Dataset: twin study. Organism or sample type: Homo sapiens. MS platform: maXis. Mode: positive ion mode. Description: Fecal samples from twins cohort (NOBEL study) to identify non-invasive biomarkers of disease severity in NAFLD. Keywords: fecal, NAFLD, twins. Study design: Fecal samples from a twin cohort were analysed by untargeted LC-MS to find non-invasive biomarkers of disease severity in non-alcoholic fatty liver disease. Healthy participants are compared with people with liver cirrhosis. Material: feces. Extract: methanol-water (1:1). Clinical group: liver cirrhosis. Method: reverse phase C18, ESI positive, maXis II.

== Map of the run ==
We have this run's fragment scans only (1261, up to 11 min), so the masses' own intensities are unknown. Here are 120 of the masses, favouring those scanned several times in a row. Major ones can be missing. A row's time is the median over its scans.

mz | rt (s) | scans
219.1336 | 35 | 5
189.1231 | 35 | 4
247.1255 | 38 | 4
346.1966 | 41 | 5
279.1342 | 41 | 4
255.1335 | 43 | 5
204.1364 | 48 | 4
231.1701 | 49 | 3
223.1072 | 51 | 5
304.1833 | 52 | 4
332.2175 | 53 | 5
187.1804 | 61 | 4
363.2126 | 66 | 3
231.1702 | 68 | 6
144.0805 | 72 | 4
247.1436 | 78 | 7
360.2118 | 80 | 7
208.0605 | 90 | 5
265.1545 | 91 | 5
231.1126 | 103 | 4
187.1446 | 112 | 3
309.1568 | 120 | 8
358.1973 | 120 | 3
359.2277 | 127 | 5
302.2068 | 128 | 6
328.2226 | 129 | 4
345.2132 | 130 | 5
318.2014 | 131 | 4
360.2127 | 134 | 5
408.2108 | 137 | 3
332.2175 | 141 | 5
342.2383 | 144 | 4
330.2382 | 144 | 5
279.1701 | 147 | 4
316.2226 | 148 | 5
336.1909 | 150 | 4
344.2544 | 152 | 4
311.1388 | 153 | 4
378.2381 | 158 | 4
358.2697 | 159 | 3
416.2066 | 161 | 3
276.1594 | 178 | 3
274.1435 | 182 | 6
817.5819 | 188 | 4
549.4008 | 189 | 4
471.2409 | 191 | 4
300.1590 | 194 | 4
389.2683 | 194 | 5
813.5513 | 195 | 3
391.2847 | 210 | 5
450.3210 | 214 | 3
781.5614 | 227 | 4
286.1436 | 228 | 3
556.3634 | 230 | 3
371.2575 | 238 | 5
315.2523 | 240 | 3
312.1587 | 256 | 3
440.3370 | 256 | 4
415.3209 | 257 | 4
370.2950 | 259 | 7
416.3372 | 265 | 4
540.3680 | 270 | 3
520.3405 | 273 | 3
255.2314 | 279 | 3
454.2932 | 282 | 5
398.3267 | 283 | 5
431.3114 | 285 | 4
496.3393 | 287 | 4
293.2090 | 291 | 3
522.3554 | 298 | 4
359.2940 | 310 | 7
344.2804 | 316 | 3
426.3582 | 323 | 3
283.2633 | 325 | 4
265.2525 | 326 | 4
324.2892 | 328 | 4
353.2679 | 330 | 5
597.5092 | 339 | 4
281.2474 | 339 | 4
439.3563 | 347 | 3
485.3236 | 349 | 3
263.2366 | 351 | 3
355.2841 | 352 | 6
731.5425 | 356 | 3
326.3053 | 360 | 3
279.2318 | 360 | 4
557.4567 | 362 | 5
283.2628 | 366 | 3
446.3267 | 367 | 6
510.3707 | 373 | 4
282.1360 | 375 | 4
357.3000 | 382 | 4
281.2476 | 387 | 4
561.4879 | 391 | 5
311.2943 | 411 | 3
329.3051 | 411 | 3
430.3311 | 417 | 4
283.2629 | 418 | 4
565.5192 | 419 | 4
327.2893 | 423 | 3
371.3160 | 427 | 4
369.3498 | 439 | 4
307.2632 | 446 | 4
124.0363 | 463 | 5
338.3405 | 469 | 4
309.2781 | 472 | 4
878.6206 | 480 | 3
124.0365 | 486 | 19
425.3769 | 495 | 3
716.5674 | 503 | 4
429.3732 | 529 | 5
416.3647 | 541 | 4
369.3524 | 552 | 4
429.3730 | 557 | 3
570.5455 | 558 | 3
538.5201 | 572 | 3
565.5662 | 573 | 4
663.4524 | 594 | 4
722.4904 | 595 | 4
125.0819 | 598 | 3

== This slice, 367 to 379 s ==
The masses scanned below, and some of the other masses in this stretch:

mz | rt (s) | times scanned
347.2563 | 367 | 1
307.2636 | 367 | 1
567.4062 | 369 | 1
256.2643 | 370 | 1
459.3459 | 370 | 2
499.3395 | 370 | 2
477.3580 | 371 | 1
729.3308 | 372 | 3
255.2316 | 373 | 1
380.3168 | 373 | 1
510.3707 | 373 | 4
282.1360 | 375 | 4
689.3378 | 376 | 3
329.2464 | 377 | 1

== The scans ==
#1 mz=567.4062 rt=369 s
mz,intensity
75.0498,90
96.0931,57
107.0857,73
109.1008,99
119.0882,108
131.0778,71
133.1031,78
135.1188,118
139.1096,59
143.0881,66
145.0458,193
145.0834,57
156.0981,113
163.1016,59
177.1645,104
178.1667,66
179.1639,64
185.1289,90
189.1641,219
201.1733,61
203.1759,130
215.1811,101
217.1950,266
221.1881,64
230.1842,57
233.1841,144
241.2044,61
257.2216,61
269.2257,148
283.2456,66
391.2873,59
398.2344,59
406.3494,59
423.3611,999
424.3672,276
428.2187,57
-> Tentative composition C36H55O5+. This scan alone may not settle the call. (p = 0.63).
Assigned peaks:
- 423.3611 C30H47O+ (loss of C6H8O4)
- 269.2257 C20H29+
- 221.1881 C15H25O+
- 217.1950 C16H25+
- 189.1641 C14H21+
- 109.1008 C8H13+
- 107.0857 C8H11+

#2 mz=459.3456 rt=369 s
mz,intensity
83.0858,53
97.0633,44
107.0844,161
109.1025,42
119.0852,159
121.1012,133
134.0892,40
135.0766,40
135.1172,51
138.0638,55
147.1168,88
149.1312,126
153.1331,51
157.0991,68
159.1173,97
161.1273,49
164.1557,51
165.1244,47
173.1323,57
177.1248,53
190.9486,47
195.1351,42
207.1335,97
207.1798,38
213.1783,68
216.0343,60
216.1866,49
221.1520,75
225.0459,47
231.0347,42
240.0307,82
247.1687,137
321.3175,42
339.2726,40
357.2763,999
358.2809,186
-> Tentative composition C29H47O4+. (p = 0.79). Class: Steroids and steroid derivatives.
Assigned peaks:
- 357.2763 C24H37O2+ (loss of C5H10O2)
- 247.1687 C16H23O2+
- 221.1520 C14H21O2+
- 173.1323 C13H17+
- 159.1173 C12H15+
- 149.1312 C11H17+
- 147.1168 C11H15+
- 135.1172 C10H15+
- 121.1012 C9H13+
- 119.0852 C9H11+
- 107.0844 C8H11+
- 83.0858 C6H11+
Chance of each structure for C29H46O4 [M+H]+:
- CC(CCC(=O)O)C1CCC2C3=CCC4CC(OC5CCCCO5)CCC4(C)C3CCC21C, p=0.07
- CC(CCC(=O)O)C1CCC2C3CC=C4CC(OC5CCCCO5)CCC4(C)C3CCC12C, p=0.06
- CC(CCC=O)C1CCC2C3C(=O)CC4CC(OC5CCCCO5)CCC4(C)C3CCC12C, p=0.04
- none of these, p=0.83

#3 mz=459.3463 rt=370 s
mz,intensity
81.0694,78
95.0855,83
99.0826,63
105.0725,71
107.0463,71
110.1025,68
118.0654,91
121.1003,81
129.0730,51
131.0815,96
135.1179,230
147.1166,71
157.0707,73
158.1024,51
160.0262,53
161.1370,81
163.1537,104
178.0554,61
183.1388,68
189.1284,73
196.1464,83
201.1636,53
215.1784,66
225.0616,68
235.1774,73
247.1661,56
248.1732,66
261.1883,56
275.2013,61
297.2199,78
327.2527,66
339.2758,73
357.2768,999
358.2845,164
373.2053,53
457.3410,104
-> Tentative composition C29H47O4+. (p = 0.66).
Assigned peaks:
- 358.2845 C24H38O2+•
- 357.2768 C24H37O2+ (loss of C5H10O2)
- 327.2527 C19H35O4+ (loss of C10H12)
- 297.2199 C21H29O+ (loss of C8H18O3)
- 215.1784 C16H23+
- 201.1636 C15H21+
- 147.1166 C11H15+
- 121.1003 C9H13+
- 95.0855 C7H11+
- 81.0694 C6H9+

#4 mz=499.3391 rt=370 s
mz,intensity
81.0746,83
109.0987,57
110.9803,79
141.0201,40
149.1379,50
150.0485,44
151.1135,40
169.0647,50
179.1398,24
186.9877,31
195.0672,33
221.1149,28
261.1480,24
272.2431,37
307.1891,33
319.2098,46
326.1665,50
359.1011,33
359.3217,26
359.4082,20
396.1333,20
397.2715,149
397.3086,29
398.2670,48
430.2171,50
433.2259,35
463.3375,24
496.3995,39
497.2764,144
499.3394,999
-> Tentative composition C29H48NaO5+. Another ion of the same compound would help confirm this.

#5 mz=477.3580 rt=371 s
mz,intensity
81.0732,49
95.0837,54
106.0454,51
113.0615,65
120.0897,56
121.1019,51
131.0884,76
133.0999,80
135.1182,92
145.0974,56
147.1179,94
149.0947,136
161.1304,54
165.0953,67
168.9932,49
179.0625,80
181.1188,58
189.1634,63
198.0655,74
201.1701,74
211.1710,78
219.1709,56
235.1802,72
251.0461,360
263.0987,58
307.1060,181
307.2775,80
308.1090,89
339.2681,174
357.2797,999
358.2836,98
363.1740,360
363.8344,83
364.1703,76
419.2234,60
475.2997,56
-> Tentative composition C29H49O5+. (p = 0.76).
Assigned peaks:
- 357.2797 C24H37O2+ (loss of C5H12O3)
- 189.1634 C14H21+
- 149.0947 C10H13O+
- 133.0999 C10H13+

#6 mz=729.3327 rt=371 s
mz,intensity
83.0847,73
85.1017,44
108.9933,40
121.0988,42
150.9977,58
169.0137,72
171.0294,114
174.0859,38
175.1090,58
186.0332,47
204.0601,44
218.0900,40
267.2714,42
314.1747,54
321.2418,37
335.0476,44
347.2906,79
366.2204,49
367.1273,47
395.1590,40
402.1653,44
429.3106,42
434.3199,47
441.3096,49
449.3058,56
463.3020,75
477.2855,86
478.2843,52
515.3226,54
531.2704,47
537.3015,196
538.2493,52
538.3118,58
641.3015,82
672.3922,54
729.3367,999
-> Fragments with one fitting formula: 174.0859 C6H12N3O3+, 85.1017 C6H13+, 83.0847 C6H11+.

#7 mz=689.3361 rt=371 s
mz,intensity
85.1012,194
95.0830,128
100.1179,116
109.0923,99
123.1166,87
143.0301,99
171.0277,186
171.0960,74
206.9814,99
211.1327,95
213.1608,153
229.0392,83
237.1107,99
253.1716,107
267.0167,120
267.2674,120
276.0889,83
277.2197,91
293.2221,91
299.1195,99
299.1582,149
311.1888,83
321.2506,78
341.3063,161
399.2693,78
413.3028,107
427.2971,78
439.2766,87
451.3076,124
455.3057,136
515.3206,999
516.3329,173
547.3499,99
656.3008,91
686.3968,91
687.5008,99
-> Fragments with one fitting formula: 123.1166 C9H15+, 85.1012 C6H13+.

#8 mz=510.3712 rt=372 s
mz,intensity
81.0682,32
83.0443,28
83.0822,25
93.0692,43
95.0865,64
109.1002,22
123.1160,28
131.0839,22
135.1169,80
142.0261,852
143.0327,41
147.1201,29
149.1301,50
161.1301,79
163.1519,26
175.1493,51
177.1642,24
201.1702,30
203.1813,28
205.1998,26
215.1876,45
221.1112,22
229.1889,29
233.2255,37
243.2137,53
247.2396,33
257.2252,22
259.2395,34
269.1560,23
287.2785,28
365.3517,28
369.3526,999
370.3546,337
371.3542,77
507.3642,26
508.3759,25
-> Likely CC(C)CCCC(C)C1CCC2C3CC=C4CC(OP(=O)(O)OCCN)CCC4(C)C3CCC12C or a close isomer (C29H52NO4P, [M+H]+). (p = 0.75). Class: Steroids and steroid derivatives.
Assigned peaks:
- 142.0261 C2H9NO4P+
- 135.1169 C10H15+
- 93.0692 C7H9+
Chance of each structure for C29H52NO4P [M+H]+:
- CC(C)CCCC(C)C1CCC2C3CC=C4CC(OP(=O)(O)OCCN)CCC4(C)C3CCC12C, p=0.35
- none of these, p=0.65

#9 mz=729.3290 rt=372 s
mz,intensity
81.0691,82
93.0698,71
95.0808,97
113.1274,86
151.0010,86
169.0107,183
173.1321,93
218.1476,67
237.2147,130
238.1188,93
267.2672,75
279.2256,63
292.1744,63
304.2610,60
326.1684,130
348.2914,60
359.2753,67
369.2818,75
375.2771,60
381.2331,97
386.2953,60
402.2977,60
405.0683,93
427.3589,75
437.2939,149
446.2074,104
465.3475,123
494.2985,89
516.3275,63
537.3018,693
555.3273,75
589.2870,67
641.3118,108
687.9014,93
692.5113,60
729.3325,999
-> Fragments with one fitting formula: 173.1321 C13H17+, 93.0698 C7H9+, 81.0691 C6H9+.

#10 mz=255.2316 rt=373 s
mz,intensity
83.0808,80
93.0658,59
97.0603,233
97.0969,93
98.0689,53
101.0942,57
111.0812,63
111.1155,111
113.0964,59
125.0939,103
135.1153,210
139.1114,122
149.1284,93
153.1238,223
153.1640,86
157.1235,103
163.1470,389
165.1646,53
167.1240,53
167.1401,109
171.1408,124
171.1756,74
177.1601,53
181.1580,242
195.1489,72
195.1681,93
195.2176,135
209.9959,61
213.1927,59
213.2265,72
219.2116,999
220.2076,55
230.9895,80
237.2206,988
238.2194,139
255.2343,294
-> The ion is C16H31O2+.

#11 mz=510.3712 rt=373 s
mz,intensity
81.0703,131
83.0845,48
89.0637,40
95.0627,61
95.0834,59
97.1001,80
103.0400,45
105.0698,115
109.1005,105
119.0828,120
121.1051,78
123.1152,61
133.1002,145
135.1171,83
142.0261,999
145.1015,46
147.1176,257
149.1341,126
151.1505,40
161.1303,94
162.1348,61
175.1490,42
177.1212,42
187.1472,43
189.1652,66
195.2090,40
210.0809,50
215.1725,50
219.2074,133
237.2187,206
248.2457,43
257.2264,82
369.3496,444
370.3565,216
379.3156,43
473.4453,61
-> Level 3: C29H52NO4P | [M+H]+ | CC(C)CCCC(C)C1CCC2C3CC=C4CC(OP(=O)(O)OCCN)CCC4(C)C3CCC12C or isomer.
Assigned peaks:
- 369.3496 C27H45+ (loss of C2H8NO4P)
- 257.2264 C19H29+
- 187.1472 C14H19+
- 145.1015 C11H13+
- 142.0261 C2H9NO4P+
- 135.1171 C10H15+
- 133.1002 C10H13+
- 109.1005 C8H13+
- 105.0698 C8H9+
- 97.1001 C7H13+
- 83.0845 C6H11+
- 81.0703 C6H9+

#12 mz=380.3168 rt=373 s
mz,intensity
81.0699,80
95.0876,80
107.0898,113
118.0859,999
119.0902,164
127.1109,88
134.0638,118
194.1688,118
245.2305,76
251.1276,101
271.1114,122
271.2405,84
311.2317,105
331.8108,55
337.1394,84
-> Likely formula C23H41NO3 ([M+H]+, ion C23H42NO3+). (p = 0.88). Class: Carboxylic acids and derivatives.
Assigned peaks:
- 271.2405 C20H31+
- 127.1109 C8H15O+
- 118.0859 C5H12NO2+
- 81.0699 C6H9+

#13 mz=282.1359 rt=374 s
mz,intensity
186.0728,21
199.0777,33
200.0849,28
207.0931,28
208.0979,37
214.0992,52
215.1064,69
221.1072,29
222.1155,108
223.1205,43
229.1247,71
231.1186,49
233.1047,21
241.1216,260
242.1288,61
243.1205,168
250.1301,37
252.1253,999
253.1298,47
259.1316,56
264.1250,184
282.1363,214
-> Mass differences fit H2O to 264.1250, CH2O to 252.1253. Candidate ion formulas, none certain: C14H21ClN3O+ 0.68; C13H21N3O2P+ 0.11; C11H24NO5S+ 0.10. If right, neutral C14H20ClN3O, [M+H]+. Under C14H21ClN3O+: peaks explained: 264.1250 C14H19ClN3+, 252.1253 C13H19ClN3+, 242.1288 C13H21ClNO+, 214.0992 C11H17ClNO+.

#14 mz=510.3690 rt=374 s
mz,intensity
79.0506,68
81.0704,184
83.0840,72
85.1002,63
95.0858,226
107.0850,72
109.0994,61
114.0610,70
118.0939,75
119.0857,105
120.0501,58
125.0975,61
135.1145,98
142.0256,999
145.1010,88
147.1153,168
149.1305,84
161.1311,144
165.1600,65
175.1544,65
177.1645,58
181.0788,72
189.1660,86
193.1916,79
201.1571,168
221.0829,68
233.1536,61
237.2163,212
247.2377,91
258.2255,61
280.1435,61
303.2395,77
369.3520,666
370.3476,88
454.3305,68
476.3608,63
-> Likely CC(C)CCCC(C)C1CCC2C3CC=C4CC(OP(=O)(O)OCCN)CCC4(C)C3CCC12C or a close isomer (C29H52NO4P, [M+H]+). (p = 0.71). Class: Steroids and steroid derivatives.
Assigned peaks:
- 370.3476 C26H44N+ (loss of C3H9O4P)
- 369.3520 C27H45+ (loss of C2H8NO4P)
- 161.1311 C12H17+
- 145.1010 C11H13+
- 142.0256 C2H9NO4P+
- 119.0857 C9H11+
- 107.0850 C8H11+
- 95.0858 C7H11+
- 85.1002 C6H13+
- 81.0704 C6H9+
Chance of each structure:
- CC(C)CCCC(C)C1CCC2C3CC=C4CC(OP(=O)(O)OCCN)CCC4(C)C3CCC12C as [M+H]+, p=0.45
- CC(C)CCCC(C)C1CCC2C3CC=C4CC(OP5(=O)OCCO5)CCC4(C)C3CCC12C as [M+NH4]+, p=0.09
- none of these, p=0.46

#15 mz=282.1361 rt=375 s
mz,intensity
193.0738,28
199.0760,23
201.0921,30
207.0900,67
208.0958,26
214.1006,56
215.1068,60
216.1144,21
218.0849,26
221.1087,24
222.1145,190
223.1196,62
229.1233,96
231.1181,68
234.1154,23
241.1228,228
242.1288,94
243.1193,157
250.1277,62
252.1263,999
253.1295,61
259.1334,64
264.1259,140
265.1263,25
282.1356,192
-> Mass differences fit H2O to 264.1259, CH2O to 252.1263, C2H4O2 to 222.1145. Candidate ion formulas, none certain: C14H21ClN3O+ 0.36; C13H21N3O2P+ 0.11; C11H24NO5S+ 0.08.

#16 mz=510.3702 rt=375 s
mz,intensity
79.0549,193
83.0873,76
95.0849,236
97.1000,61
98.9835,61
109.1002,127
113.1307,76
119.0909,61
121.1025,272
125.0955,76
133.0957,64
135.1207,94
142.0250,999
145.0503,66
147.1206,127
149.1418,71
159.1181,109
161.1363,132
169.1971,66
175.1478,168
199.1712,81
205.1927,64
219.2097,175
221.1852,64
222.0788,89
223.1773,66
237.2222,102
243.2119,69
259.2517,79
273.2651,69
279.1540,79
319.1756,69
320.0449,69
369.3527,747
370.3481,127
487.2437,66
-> Likely CC(C)CCCC(C)C1CCC2C3CC=C4CC(OP(=O)(O)OCCN)CCC4(C)C3CCC12C or a close isomer (C29H52NO4P, [M+H]+). (p = 0.76). Class: Steroids and steroid derivatives.
Assigned peaks:
- 219.2097 C16H27+
- 175.1478 C13H19+
- 142.0250 C2H9NO4P+
- 125.0955 C8H13O+
- 109.1002 C8H13+
- 98.9835 H4O4P+
- 97.1000 C7H13+
- 95.0849 C7H11+
- 79.0549 C6H7+
Chance of each structure:
- CC(C)CCCC(C)C1CCC2C3CC=C4CC(OP(=O)(O)OCCN)CCC4(C)C3CCC12C as [M+H]+, p=0.29
- CC(C)CCCC(C)C1CCC2C3CC=C4CC(OP5(=O)OCCO5)CCC4(C)C3CCC12C as [M+NH4]+, p=0.09
- none of these, p=0.62

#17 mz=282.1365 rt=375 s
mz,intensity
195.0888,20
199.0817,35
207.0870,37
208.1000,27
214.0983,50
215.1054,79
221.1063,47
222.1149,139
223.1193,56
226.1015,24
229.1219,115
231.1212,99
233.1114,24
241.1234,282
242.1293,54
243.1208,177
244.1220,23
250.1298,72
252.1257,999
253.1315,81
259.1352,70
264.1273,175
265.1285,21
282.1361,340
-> Mass differences fit CH2O to 252.1257, C2H4O2 to 222.1149. Candidate ion formulas, none certain: C14H21ClN3O+ 0.26; C13H21N3O2P+ 0.08.

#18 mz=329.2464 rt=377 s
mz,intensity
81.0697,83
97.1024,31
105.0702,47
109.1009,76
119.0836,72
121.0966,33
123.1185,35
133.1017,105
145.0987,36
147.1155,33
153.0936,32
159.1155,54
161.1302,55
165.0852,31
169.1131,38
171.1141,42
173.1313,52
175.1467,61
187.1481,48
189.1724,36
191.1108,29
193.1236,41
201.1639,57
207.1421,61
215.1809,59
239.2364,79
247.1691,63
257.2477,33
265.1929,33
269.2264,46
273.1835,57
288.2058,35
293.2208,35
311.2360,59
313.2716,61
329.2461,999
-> The ion is C22H33O2+.

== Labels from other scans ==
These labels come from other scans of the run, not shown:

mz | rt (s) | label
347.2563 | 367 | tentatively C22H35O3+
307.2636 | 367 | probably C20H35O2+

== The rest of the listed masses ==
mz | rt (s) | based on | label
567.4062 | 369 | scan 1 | tentatively C36H55O5+
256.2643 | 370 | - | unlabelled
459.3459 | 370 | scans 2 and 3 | tentatively C29H47O4+
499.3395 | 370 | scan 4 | tentatively C29H48NaO5+
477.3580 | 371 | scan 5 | tentatively C29H49O5+
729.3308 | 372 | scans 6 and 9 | unlabelled
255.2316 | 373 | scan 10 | probably C16H31O2+
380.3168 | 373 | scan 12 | probably C23H41NO3 [M+H]+
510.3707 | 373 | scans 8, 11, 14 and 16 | likely CC(C)CCCC(C)C1CCC2C3CC=C4CC(OP(=O)(O)OCCN)CCC4(C)C3CCC12C or an isomer, C29H52NO4P [M+H]+
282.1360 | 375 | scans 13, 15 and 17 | unlabelled
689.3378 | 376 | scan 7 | unlabelled
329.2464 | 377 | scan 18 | probably C22H33O2+